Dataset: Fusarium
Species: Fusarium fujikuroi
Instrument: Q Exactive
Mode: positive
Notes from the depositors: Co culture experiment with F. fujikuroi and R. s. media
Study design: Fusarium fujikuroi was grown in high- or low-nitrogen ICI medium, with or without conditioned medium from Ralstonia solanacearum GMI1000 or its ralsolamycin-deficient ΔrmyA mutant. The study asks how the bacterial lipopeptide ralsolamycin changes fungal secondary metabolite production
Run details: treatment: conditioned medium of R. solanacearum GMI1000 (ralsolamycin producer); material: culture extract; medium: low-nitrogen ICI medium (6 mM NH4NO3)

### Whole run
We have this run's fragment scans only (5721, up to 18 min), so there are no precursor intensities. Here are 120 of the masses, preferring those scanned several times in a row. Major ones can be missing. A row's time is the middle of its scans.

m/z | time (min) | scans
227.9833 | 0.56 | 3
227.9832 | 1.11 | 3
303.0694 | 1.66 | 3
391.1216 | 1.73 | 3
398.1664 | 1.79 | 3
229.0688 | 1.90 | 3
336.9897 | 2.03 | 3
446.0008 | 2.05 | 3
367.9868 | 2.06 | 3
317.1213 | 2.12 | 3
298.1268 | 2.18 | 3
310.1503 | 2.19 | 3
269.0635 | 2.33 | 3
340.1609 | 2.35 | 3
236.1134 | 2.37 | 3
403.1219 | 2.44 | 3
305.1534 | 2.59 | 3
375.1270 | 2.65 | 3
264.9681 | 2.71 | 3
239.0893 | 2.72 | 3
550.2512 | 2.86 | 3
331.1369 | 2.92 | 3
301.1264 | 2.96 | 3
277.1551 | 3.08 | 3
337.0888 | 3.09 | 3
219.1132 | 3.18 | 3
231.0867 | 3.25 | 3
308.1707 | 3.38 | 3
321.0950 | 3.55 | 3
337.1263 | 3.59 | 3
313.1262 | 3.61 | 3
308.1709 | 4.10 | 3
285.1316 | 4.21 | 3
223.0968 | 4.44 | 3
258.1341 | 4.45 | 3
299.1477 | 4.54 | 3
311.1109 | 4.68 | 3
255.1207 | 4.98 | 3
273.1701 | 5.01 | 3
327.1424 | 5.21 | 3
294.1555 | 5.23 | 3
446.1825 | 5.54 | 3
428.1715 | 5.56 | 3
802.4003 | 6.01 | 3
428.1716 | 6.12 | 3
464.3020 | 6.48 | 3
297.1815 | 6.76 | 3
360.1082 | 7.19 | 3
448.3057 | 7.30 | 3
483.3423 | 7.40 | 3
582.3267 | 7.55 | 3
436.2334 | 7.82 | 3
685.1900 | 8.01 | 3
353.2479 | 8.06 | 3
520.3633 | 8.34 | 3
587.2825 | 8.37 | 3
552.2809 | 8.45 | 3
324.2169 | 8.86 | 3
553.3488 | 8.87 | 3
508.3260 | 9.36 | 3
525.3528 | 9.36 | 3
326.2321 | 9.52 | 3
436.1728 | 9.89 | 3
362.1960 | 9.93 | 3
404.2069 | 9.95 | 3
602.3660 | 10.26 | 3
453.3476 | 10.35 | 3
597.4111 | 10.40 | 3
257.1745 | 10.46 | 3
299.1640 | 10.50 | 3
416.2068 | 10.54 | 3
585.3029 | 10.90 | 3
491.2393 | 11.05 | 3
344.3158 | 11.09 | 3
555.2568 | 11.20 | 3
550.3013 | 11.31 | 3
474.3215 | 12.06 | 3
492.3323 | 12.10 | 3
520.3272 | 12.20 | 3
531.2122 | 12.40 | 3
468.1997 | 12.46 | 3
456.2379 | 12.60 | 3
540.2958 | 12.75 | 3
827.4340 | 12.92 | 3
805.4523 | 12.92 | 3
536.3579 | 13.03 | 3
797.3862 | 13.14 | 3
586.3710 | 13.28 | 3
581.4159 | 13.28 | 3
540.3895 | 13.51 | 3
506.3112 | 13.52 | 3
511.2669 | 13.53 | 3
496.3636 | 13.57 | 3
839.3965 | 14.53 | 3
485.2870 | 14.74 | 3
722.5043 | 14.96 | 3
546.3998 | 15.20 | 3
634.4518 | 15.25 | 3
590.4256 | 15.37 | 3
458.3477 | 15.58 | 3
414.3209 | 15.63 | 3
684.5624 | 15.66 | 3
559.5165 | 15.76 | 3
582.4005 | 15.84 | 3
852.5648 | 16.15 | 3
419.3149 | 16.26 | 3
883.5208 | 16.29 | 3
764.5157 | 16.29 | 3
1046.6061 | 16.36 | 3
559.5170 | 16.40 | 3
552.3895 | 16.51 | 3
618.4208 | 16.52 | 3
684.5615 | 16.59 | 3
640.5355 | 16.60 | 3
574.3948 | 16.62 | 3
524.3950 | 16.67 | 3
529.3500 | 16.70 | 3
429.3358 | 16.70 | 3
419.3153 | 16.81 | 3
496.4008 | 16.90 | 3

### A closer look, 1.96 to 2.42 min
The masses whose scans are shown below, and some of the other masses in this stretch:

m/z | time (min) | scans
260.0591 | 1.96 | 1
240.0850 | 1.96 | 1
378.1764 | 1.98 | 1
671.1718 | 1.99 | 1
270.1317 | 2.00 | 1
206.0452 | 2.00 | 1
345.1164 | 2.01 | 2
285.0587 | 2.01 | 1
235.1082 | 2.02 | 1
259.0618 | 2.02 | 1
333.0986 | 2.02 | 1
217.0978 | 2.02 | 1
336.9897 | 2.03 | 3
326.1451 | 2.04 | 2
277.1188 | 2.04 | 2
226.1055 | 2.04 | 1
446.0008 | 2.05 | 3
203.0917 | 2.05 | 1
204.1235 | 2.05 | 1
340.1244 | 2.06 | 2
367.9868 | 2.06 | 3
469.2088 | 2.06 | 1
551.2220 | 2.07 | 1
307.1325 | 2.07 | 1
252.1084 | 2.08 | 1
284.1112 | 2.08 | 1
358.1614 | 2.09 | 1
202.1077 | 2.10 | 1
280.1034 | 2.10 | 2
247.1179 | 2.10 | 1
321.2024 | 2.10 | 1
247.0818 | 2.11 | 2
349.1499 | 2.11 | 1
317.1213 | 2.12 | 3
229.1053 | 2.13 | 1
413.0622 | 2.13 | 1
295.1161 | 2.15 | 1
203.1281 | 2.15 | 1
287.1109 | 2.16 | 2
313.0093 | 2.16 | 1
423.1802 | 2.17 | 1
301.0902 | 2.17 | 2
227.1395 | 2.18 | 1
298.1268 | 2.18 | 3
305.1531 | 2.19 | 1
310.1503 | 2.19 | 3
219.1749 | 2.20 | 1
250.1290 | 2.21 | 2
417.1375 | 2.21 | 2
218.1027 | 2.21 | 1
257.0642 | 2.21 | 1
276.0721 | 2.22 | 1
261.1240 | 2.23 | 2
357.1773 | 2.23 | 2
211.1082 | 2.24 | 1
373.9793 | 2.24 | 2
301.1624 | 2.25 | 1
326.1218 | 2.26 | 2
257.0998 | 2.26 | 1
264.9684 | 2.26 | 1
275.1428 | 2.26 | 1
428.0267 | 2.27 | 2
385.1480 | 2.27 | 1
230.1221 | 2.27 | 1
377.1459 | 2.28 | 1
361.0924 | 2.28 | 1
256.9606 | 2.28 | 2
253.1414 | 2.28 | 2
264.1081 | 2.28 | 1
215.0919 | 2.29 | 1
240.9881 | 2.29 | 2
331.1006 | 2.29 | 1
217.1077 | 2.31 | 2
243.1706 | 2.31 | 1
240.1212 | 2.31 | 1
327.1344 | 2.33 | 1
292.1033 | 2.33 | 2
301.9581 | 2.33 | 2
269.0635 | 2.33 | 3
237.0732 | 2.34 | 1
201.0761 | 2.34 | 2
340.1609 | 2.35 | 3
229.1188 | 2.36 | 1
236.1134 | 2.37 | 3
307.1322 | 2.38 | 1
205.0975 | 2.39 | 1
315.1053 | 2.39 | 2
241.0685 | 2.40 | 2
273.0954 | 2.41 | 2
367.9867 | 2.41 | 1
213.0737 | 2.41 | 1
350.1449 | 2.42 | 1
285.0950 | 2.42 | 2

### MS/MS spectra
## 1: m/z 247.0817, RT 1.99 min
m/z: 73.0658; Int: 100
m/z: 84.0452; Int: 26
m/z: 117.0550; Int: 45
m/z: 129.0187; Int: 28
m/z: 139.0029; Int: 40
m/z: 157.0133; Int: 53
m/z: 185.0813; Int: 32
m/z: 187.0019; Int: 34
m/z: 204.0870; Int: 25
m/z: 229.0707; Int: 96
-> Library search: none. Formula: undetermined. Low-mass fragments fit 117.0550 C5H9O3+, 84.0452 C4H6NO+, 73.0658 C4H9O+.

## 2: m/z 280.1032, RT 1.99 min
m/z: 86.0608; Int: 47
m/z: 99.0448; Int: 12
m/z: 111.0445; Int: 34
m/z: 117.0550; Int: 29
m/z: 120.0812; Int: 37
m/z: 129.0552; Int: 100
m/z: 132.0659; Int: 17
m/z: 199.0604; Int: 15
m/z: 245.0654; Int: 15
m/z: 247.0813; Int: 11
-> Best ion formula, uncertain: C10H18NO8+. A better scan would help confirm this.
Fragment ions: 99.0448 C5H7O2+ loss of C5H11NO6; 111.0445 C6H7O2+ loss of C4H11NO6; 117.0550 C5H9O3+ loss of C5H9NO5; 129.0552 C6H9O3+ loss of C4H9NO5; 199.0604 C9H11O5+; 245.0654 C10H13O7+ loss of H2O + NH3

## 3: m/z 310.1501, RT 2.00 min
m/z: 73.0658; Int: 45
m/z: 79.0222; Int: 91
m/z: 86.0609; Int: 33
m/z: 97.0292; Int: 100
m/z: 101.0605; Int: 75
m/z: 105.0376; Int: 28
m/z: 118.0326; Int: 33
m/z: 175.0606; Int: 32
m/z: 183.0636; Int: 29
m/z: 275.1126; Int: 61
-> Best ion formula, uncertain: C12H24NO8+.
Fragment ions: 73.0658 C4H9O+; 97.0292 C5H5O2+; 101.0605 C5H9O2+; 175.0606 C7H11O5+ loss of C5H13NO3; 275.1126 C12H19O7+ loss of H2O + NH3

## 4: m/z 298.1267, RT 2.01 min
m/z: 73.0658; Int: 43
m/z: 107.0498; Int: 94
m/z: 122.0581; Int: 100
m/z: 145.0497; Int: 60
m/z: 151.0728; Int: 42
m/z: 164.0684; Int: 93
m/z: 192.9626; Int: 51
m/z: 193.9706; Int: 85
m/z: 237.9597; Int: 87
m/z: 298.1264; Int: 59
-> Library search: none. Formula: undetermined. Low-mass fragments fit 107.0498 C7H7O+, 73.0658 C4H9O+.

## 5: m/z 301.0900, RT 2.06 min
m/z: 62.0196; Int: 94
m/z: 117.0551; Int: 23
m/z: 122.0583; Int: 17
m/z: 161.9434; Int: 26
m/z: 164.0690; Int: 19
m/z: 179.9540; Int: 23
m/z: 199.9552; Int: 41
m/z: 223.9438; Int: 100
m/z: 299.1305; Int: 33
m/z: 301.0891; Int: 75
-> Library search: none. Formula: undetermined. Low-mass fragments fit 117.0551 C5H9O3+.

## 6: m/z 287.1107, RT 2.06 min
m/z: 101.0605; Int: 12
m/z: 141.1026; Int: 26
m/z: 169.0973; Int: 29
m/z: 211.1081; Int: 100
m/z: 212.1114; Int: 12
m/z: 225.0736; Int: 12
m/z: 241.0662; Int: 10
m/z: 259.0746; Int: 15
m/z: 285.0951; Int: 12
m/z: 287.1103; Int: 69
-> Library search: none. Formula: undetermined. Low-mass fragments fit 141.1026 C7H13N2O+, 101.0605 C5H9O2+.

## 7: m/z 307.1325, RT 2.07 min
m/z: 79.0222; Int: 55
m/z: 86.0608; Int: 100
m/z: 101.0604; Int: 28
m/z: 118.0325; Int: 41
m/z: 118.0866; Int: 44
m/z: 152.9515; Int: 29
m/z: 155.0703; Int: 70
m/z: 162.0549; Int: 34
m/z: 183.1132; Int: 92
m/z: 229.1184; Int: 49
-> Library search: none. Formula candidates: C12H23N2O5S+ 0.17. Low-mass fragments fit 118.0866 C5H12NO2+, 101.0604 C5H9O2+, 86.0608 C4H8NO+.

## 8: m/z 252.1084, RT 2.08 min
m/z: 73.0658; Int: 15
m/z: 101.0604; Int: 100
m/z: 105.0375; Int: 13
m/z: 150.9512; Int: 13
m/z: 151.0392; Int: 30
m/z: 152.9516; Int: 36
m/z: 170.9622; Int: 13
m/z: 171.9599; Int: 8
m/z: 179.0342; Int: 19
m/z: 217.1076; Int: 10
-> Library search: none. Formula: undetermined. Low-mass fragments fit 101.0604 C5H9O2+.

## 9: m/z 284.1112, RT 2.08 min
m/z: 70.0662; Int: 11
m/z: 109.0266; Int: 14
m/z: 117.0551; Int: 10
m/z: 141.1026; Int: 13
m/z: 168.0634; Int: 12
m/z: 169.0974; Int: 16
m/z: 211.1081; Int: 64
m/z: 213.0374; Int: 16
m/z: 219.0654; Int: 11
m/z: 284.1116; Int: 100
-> Best ion formula, uncertain: C11H19NNaO6+. This ion alone may not settle the call.

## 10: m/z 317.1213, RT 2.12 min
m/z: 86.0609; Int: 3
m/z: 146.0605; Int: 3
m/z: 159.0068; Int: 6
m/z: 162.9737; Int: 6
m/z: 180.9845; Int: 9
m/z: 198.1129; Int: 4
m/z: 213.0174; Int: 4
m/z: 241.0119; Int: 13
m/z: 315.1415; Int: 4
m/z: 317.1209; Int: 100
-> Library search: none. Formula: undetermined. Low-mass fragments fit 86.0609 C4H8NO+.

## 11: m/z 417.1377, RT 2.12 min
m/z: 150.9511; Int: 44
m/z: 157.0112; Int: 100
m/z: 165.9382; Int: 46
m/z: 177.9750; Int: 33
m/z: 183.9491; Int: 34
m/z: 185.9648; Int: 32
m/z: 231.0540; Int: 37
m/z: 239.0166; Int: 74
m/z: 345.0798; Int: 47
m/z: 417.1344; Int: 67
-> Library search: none. Formula: undetermined.

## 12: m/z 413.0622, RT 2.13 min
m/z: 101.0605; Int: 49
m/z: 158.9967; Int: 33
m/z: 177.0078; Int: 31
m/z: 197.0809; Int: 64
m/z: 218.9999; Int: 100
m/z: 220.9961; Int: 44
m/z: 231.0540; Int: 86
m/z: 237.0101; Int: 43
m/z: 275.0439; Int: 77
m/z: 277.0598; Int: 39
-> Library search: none. Formula: undetermined. Low-mass fragments fit 101.0605 C5H9O2+.

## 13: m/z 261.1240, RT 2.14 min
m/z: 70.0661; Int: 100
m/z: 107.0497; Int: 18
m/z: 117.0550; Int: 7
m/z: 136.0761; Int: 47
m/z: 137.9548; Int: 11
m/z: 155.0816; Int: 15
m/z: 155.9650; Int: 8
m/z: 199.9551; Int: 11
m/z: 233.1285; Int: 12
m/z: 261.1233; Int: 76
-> Likely cyclo(tyrosyl-prolyl), O=C1NC(Cc2ccc(O)cc2)C(=O)N2CCCC12 or a close isomer (C14H16N2O3, [M+H]+). A better scan would help confirm this.
Fragment ions: 70.0661 C4H8N+ loss of C10H9NO3; 107.0497 C7H7O+ loss of C7H10N2O2; 117.0550 C5H9O3+ loss of C9H8N2; 136.0761 C8H10NO+ loss of C6H7NO2; 155.0816 C7H11N2O2+ loss of C7H6O; 233.1285 C13H17N2O2+ loss of CO; 261.1233 C14H17N2O3+ precursor

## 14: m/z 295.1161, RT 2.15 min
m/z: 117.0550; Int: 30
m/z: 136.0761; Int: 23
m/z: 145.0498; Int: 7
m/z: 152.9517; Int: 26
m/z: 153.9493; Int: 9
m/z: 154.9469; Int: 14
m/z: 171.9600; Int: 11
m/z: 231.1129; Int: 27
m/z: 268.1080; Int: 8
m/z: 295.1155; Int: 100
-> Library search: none. Formula: undetermined. Low-mass fragments fit 136.0761 C8H10NO+, 117.0550 C5H9O3+.

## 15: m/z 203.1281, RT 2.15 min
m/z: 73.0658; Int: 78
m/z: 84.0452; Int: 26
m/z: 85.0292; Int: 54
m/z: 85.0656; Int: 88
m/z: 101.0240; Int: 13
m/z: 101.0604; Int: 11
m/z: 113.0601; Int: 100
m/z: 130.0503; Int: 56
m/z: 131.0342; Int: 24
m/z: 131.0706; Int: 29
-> Best ion formula, uncertain: C10H19O4+.
Fragment ions: 73.0658 C4H9O+ loss of C6H10O3; 85.0292 C4H5O2+ loss of C6H14O2; 85.0656 C5H9O+ loss of C5H10O3; 101.0240 C4H5O3+ loss of C6H14O; 101.0604 C5H9O2+ loss of C5H10O2; 113.0601 C6H9O2+ loss of C4H10O2; 131.0342 C5H7O4+ loss of C5H12; 131.0706 C6H11O3+ loss of C4H8O

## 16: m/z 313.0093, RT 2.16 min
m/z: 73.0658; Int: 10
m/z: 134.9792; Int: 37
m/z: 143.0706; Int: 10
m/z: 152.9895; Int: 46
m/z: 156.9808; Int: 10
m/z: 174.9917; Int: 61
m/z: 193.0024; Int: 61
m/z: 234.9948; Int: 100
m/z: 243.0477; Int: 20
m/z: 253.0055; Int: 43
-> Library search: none. Formula: undetermined. Low-mass fragments fit 73.0658 C4H9O+.

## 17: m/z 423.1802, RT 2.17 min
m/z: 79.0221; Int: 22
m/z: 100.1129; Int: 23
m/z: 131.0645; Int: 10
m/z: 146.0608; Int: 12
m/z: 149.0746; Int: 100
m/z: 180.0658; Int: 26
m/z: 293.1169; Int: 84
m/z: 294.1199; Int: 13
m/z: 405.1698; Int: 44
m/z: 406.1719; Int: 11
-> Ion C17H31N2O8S+, likely [M+H]+ of C17H30N2O8S; structure open.
Fragment ions: 79.0221 C2H7OS+; 100.1129 C6H14N+; 131.0645 C5H11N2S+; 146.0608 C9H8NO+; 149.0746 C5H13N2OS+; 180.0658 C9H10NO3+; 293.1169 C11H21N2O5S+ loss of C6H10O3; 405.1698 C17H29N2O7S+ loss of H2O
Candidates for C17H30N2O8S [M+H]+, with the chance of each: CC(C)(CO)C(O)C(=O)NCCC(=O)NCCSC(=O)CC(O)CCC(=O)O: 0.11; CC(O)(CC(=O)O)CC(=O)SCCNC(=O)CCNC(=O)C(O)C(C)(C)CO (in silico): 0.05; other: 0.84

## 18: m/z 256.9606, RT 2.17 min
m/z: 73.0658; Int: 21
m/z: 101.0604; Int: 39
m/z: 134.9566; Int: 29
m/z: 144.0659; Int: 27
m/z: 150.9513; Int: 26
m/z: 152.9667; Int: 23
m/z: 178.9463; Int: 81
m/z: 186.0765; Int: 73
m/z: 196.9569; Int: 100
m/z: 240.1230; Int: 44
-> Reads as inorganic or metal-containing ion. A better scan would help confirm this.

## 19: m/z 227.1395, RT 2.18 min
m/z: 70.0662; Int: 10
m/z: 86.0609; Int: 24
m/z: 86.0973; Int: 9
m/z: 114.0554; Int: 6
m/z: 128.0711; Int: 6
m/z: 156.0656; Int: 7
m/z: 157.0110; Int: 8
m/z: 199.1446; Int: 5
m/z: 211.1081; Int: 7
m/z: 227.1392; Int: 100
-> Ion C11H19N2O3+, likely [M+H]+ of C11H18N2O3; structure open. Class: Carboxylic acids and derivatives.
Fragment ions: 70.0662 C4H8N+ loss of C7H11NO3; 86.0609 C4H8NO+ loss of C7H11NO2; 86.0973 C5H12N+ loss of C6H7NO3; 114.0554 C5H8NO2+ loss of C6H11NO; 128.0711 C6H10NO2+ loss of C5H9NO; 156.0656 C7H10NO3+ loss of C4H9N; 199.1446 C10H19N2O2+ loss of CO; 211.1081 C10H15N2O3+ loss of CH4; 227.1392 C11H19N2O3+ precursor
Candidates for C11H18N2O3 [M+H]+, with the chance of each: cyclo(L-Leu-L-4-Hyp), CC(C)CC1NC(=O)C2CC(O)CN2C1=O: 0.15; CC(C)CC1NC(=O)C2C(O)CCN2C1=O: 0.13; CCC(C)C1NC(=O)C2C(O)CCN2C1=O: 0.06; CCC(C)C1NC(=O)C2CCC(O)N2C1=O: 0.06; CCC(C)C1NC(=O)C2CC(O)CN2C1=O: 0.05; other: 0.55

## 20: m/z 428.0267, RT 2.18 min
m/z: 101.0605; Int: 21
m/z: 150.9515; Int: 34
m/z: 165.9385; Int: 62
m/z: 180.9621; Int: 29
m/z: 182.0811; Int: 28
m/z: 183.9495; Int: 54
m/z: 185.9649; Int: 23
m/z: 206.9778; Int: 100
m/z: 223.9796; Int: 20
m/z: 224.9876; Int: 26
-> Reads as inorganic or metal-containing ion.

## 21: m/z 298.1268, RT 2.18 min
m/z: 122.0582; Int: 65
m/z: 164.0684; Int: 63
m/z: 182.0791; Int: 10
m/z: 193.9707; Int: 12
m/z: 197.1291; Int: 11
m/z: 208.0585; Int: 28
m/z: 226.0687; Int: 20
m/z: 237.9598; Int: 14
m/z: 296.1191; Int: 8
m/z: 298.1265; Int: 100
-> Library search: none. Formula: undetermined.

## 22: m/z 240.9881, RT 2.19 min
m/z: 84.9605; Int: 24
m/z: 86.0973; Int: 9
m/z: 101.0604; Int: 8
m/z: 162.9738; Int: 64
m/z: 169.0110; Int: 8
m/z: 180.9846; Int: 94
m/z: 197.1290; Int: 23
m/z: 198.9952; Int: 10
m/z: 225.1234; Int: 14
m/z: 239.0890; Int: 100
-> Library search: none. Formula: undetermined.

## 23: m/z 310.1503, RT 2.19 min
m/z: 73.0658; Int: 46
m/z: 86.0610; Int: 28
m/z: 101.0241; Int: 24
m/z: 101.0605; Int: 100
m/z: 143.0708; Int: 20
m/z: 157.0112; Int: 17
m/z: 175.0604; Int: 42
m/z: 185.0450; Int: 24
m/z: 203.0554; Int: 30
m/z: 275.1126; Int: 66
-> Best ion formula, uncertain: C12H24NO8+.
Fragment ions: 73.0658 C4H9O+; 101.0241 C4H5O3+; 101.0605 C5H9O2+; 143.0708 C7H11O3+ loss of C5H13NO5; 175.0604 C7H11O5+ loss of C5H13NO3; 275.1126 C12H19O7+ loss of H2O + NH3

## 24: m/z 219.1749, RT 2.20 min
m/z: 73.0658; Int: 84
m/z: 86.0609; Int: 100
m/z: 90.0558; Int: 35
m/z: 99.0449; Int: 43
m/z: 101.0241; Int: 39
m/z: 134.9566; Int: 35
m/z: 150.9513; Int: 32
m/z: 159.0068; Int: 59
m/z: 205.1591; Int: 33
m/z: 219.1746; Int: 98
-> Best ion formula, uncertain: C15H23O+. A better scan would help confirm this. Much of the strong signal is not assigned to this ion.

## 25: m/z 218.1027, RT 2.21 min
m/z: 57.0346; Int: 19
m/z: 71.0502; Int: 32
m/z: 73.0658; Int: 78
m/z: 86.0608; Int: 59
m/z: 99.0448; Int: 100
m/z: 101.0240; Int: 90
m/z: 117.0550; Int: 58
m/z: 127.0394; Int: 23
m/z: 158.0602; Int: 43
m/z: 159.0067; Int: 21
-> Best ion formula, uncertain: C9H16NO5+.
Fragment ions: 57.0346 C3H5O+ loss of C6H11NO4; 71.0502 C4H7O+ loss of C5H9NO4; 73.0658 C4H9O+ loss of C5H7NO4; 86.0608 C4H8NO+ loss of C5H8O4; 99.0448 C5H7O2+ loss of C4H9NO3; 101.0240 C4H5O3+ loss of C5H11NO2; 117.0550 C5H9O3+ loss of C4H7NO2; 127.0394 C6H7O3+ loss of C3H9NO2

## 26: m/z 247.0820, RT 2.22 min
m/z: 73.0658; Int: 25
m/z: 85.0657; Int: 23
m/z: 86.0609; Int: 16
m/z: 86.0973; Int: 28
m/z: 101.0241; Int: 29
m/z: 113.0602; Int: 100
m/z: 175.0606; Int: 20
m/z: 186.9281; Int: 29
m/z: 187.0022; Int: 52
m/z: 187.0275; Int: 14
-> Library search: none. Formula: undetermined. Losses from the precursor: C6H10O4 to 101.0241. Low-mass fragments fit 113.0602 C6H9O2+, 101.0241 C4H5O3+, 86.0609 C4H8NO+, 85.0657 C5H9O+.

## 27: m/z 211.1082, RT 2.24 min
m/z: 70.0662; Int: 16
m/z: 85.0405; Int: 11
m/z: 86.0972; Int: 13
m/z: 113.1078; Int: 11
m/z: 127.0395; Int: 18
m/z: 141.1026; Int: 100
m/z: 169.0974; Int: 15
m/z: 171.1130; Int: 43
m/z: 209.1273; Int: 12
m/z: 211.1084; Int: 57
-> Best ion formula, uncertain: C10H15N2O3+. This ion alone may not settle the call.
Fragment ions: 70.0662 C4H8N+ loss of C6H7NO3; 85.0405 C3H5N2O+ loss of C7H10O2; 86.0972 C5H12N+ loss of C5H3NO3; 113.1078 C6H13N2+ loss of C4H2O3; 127.0395 C6H7O3+ loss of C4H8N2; 141.1026 C7H13N2O+ loss of C3H2O2; 169.0974 C8H13N2O2+ loss of C2H2O; 211.1084 C10H15N2O3+ precursor

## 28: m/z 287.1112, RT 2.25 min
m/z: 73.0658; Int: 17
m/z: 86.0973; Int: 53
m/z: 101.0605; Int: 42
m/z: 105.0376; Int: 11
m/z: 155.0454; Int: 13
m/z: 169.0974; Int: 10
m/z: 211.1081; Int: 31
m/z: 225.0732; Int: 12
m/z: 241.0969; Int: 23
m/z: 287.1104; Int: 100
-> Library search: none. Formula: undetermined. Low-mass fragments fit 155.0454 C6H7N2O3+, 101.0605 C5H9O2+, 86.0973 C5H12N+.

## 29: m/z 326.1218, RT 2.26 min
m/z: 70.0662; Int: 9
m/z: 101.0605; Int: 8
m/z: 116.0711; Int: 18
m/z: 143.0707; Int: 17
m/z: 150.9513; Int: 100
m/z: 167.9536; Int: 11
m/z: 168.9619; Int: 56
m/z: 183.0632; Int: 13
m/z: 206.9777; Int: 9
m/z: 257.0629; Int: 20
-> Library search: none. Formula: undetermined. Low-mass fragments fit 143.0707 C7H11O3+, 116.0711 C5H10NO2+, 101.0605 C5H9O2+.

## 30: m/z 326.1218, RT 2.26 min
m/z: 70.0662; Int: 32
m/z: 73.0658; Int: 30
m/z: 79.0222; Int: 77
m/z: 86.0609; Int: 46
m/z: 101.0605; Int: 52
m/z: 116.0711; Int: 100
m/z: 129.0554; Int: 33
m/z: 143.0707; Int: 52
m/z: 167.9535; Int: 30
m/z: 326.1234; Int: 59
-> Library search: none. Formula: undetermined. Low-mass fragments fit 143.0707 C7H11O3+, 129.0554 C6H9O3+, 116.0711 C5H10NO2+, 101.0605 C5H9O2+, 86.0609 C4H8NO+.

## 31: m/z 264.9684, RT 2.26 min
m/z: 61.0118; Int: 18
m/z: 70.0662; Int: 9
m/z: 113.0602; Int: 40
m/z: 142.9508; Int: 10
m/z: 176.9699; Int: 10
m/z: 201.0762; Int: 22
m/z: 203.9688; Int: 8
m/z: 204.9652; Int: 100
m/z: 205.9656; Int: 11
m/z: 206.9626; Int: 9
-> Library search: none. Formula: undetermined.

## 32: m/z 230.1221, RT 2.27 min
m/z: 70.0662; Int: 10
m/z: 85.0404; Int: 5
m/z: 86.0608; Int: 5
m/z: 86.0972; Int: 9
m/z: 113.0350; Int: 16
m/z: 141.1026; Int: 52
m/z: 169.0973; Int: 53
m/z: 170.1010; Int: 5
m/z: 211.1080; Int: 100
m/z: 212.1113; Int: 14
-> Ion C10H17N2O4+, likely [M+H]+ of C10H16N2O4; structure open. Class: Carboxylic acids and derivatives. The selected precursor is its M+1 isotope peak.

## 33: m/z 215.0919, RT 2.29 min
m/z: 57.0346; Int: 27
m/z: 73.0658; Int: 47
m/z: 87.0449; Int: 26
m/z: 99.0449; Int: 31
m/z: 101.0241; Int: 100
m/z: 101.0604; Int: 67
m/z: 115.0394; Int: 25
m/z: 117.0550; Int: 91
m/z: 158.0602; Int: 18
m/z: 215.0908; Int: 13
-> Best ion formula, uncertain: C10H15O5+. A better scan would help confirm this.
Fragment ions: 57.0346 C3H5O+ loss of C7H10O4; 73.0658 C4H9O+ loss of C6H6O4; 87.0449 C4H7O2+ loss of C6H8O3; 99.0449 C5H7O2+ loss of C5H8O3; 101.0241 C4H5O3+ loss of C6H10O2; 101.0604 C5H9O2+ loss of C5H6O3; 115.0394 C5H7O3+ loss of C5H8O2; 117.0550 C5H9O3+ loss of C5H6O2; 215.0908 C10H15O5+ precursor

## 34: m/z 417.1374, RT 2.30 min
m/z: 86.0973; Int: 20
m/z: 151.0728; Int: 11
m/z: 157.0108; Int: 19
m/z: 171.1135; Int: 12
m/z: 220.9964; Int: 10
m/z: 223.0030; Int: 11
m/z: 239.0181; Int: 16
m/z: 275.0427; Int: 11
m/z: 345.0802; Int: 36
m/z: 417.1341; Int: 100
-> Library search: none. Formula: undetermined. Low-mass fragments fit 171.1135 C8H15N2O2+, 86.0973 C5H12N+.

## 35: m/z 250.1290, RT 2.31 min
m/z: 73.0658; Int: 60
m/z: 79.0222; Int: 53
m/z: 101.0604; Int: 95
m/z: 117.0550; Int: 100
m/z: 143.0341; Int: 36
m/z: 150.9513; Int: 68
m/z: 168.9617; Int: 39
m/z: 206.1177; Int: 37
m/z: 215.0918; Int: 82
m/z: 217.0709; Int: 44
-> Best ion formula, uncertain: C10H20NO6+. A better scan would help confirm this.
Fragment ions: 73.0658 C4H9O+ loss of C6H11NO5; 101.0604 C5H9O2+ loss of C5H11NO4; 117.0550 C5H9O3+ loss of C5H11NO3; 215.0918 C10H15O5+ loss of H2O + NH3

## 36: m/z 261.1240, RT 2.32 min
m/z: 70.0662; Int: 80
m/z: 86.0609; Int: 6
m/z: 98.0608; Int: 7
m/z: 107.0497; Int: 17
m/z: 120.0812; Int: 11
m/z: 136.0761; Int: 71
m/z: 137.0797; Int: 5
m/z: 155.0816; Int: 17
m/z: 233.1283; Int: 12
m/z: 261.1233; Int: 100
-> Putatively cyclo(tyrosyl-prolyl) (C14H16N2O3, [M+H]+): OC1=NC(Cc2ccc(O)cc2)C(=O)N2CCCC12 No standard was run, so an isomer is possible.
Fragment ions: 70.0662 C4H8N+ pyrrolinium (proline/pyrrolidine immonium); 98.0608 C5H8NO+ loss of C9H9NO2; 107.0497 C7H7O+ hydroxybenzyl; 136.0761 C8H10NO+ tyrosine immonium; 155.0816 C7H11N2O2+ (piece *C1N=C(O)C2CCCN2C1=O); 233.1283 C13H17N2O2+ loss of CO; 261.1233 C14H17N2O3+ precursor

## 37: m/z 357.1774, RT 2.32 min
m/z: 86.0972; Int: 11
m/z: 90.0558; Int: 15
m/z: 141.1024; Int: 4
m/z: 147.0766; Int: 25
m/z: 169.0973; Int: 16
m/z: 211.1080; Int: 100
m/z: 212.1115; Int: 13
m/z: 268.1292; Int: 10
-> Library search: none. Formula candidates: C15H25N4O6+ 0.23; C13H30N2O7P+ 0.15. Low-mass fragments fit 147.0766 C5H11N2O3+, 90.0558 C3H8NO2+, 86.0972 C5H12N+.

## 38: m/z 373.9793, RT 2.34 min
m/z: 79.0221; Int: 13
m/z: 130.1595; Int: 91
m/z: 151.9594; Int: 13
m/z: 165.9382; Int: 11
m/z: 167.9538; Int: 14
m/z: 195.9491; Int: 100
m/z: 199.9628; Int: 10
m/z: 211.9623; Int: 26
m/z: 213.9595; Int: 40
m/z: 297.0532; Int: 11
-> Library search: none. Formula: undetermined. Low-mass fragments fit 130.1595 C8H20N+.

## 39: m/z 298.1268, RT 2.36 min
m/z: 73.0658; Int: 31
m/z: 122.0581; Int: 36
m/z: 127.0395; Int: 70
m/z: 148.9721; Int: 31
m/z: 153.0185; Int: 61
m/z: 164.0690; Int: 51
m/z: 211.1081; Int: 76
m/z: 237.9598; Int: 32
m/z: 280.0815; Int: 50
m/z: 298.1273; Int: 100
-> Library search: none. Formula: undetermined. Low-mass fragments fit 127.0395 C6H7O3+, 73.0658 C4H9O+.

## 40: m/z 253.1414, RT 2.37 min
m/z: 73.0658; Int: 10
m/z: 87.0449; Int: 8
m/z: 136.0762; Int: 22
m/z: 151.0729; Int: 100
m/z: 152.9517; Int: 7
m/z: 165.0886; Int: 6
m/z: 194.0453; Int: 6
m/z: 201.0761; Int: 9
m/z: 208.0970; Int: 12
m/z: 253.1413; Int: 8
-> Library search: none. Formula: undetermined. Low-mass fragments fit 87.0449 C4H7O2+, 73.0658 C4H9O+.

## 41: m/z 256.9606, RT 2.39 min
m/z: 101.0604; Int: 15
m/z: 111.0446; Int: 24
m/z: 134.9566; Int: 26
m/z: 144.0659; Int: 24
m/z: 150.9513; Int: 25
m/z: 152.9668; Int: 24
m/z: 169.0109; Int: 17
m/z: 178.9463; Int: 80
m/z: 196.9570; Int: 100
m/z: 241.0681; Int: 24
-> Reads as inorganic or metal-containing ion.

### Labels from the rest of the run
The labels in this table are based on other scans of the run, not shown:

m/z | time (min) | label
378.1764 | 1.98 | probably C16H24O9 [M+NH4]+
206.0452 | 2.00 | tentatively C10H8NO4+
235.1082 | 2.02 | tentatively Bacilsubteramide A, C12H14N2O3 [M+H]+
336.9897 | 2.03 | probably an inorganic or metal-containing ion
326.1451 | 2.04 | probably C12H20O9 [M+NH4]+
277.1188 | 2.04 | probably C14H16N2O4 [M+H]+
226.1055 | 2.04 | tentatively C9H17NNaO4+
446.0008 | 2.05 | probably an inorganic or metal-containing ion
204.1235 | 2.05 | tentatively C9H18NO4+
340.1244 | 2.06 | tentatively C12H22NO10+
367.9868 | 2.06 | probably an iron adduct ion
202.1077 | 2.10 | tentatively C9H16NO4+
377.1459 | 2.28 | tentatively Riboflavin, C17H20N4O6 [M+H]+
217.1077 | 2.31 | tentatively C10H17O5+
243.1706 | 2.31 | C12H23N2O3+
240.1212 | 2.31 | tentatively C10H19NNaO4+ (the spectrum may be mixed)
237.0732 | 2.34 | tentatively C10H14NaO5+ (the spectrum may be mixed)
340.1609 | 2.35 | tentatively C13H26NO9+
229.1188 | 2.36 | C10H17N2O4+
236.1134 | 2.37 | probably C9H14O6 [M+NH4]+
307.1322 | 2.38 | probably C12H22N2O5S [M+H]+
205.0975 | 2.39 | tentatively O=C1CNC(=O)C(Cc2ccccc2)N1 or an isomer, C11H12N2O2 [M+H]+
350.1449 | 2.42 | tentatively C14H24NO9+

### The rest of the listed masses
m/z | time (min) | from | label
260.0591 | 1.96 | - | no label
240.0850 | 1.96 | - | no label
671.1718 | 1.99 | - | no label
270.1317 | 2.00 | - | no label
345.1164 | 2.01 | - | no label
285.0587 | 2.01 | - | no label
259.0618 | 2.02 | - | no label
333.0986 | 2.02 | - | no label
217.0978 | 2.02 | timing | probably [M+H-H2O]+ of the molecule that gives 235.1082 (tentatively Bacilsubteramide A)
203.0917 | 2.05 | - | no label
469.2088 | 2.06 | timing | probably [2M+H]+ of the molecule that gives 235.1082 (tentatively Bacilsubteramide A)
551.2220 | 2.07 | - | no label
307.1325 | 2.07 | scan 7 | no label
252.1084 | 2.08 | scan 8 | no label
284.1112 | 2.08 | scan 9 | tentatively C11H19NNaO6+
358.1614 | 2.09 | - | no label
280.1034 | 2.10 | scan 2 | tentatively C10H18NO8+
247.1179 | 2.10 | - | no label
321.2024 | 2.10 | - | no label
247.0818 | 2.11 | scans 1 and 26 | no label
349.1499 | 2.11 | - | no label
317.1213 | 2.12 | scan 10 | no label
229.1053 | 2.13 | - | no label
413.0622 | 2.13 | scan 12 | no label
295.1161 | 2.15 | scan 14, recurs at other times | no label (perhaps background, or a peak's tail)
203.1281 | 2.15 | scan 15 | tentatively C10H19O4+
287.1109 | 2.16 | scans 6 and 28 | no label
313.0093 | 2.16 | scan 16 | no label
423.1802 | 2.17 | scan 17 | probably C17H30N2O8S [M+H]+
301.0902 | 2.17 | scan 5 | no label
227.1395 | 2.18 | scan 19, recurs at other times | probably C11H18N2O3 [M+H]+ (perhaps background, or a peak's tail)
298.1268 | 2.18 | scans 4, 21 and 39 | no label
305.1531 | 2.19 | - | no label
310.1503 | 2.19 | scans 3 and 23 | tentatively C12H24NO8+
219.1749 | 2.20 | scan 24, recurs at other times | tentatively C15H23O+ (the spectrum may be mixed) (perhaps background, or a peak's tail)
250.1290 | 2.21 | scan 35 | tentatively C10H20NO6+
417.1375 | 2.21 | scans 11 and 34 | no label
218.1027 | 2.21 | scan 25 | tentatively C9H16NO5+
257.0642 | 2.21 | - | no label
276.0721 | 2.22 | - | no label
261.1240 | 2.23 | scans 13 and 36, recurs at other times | likely cyclo(tyrosyl-prolyl) or an isomer, C14H16N2O3 [M+H]+ (perhaps background, or a peak's tail)
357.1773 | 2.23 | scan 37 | no label
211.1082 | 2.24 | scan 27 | tentatively C10H15N2O3+
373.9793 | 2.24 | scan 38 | no label
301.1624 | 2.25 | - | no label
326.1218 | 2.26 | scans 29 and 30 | no label
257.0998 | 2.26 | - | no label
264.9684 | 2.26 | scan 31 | no label
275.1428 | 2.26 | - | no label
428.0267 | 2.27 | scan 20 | probably an inorganic or metal-containing ion
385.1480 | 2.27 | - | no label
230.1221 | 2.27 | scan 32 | perhaps an isotope peak of C10H17N2O4+
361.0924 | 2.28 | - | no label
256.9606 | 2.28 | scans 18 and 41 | probably an inorganic or metal-containing ion
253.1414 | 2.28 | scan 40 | no label
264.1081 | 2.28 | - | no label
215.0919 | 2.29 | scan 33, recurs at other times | tentatively C10H15O5+ (perhaps background, or a peak's tail)
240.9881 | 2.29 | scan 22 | no label
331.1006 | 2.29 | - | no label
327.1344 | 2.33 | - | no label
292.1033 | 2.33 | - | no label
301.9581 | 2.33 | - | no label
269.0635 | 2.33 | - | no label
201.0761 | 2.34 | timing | probably [M+H-H2O]+ of the molecule that gives 236.1134 (C9H14O6)
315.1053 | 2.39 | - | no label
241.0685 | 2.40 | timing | probably [M+Na]+ of the molecule that gives 236.1134 (C9H14O6)
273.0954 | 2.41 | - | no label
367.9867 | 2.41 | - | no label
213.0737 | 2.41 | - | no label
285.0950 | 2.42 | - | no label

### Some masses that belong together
- At 2.02 min, 3 masses probably come from one molecule, tentatively Bacilsubteramide A (C12H14N2O3): 235.1082 [M+H]+, 217.0978 [M+H-H2O]+ and 469.2088 [2M+H]+.
- At 2.37 min, 3 masses probably come from one molecule, C9H14O6: 236.1134 [M+NH4]+, 241.0685 [M+Na]+ and 201.0761 [M+H-H2O]+.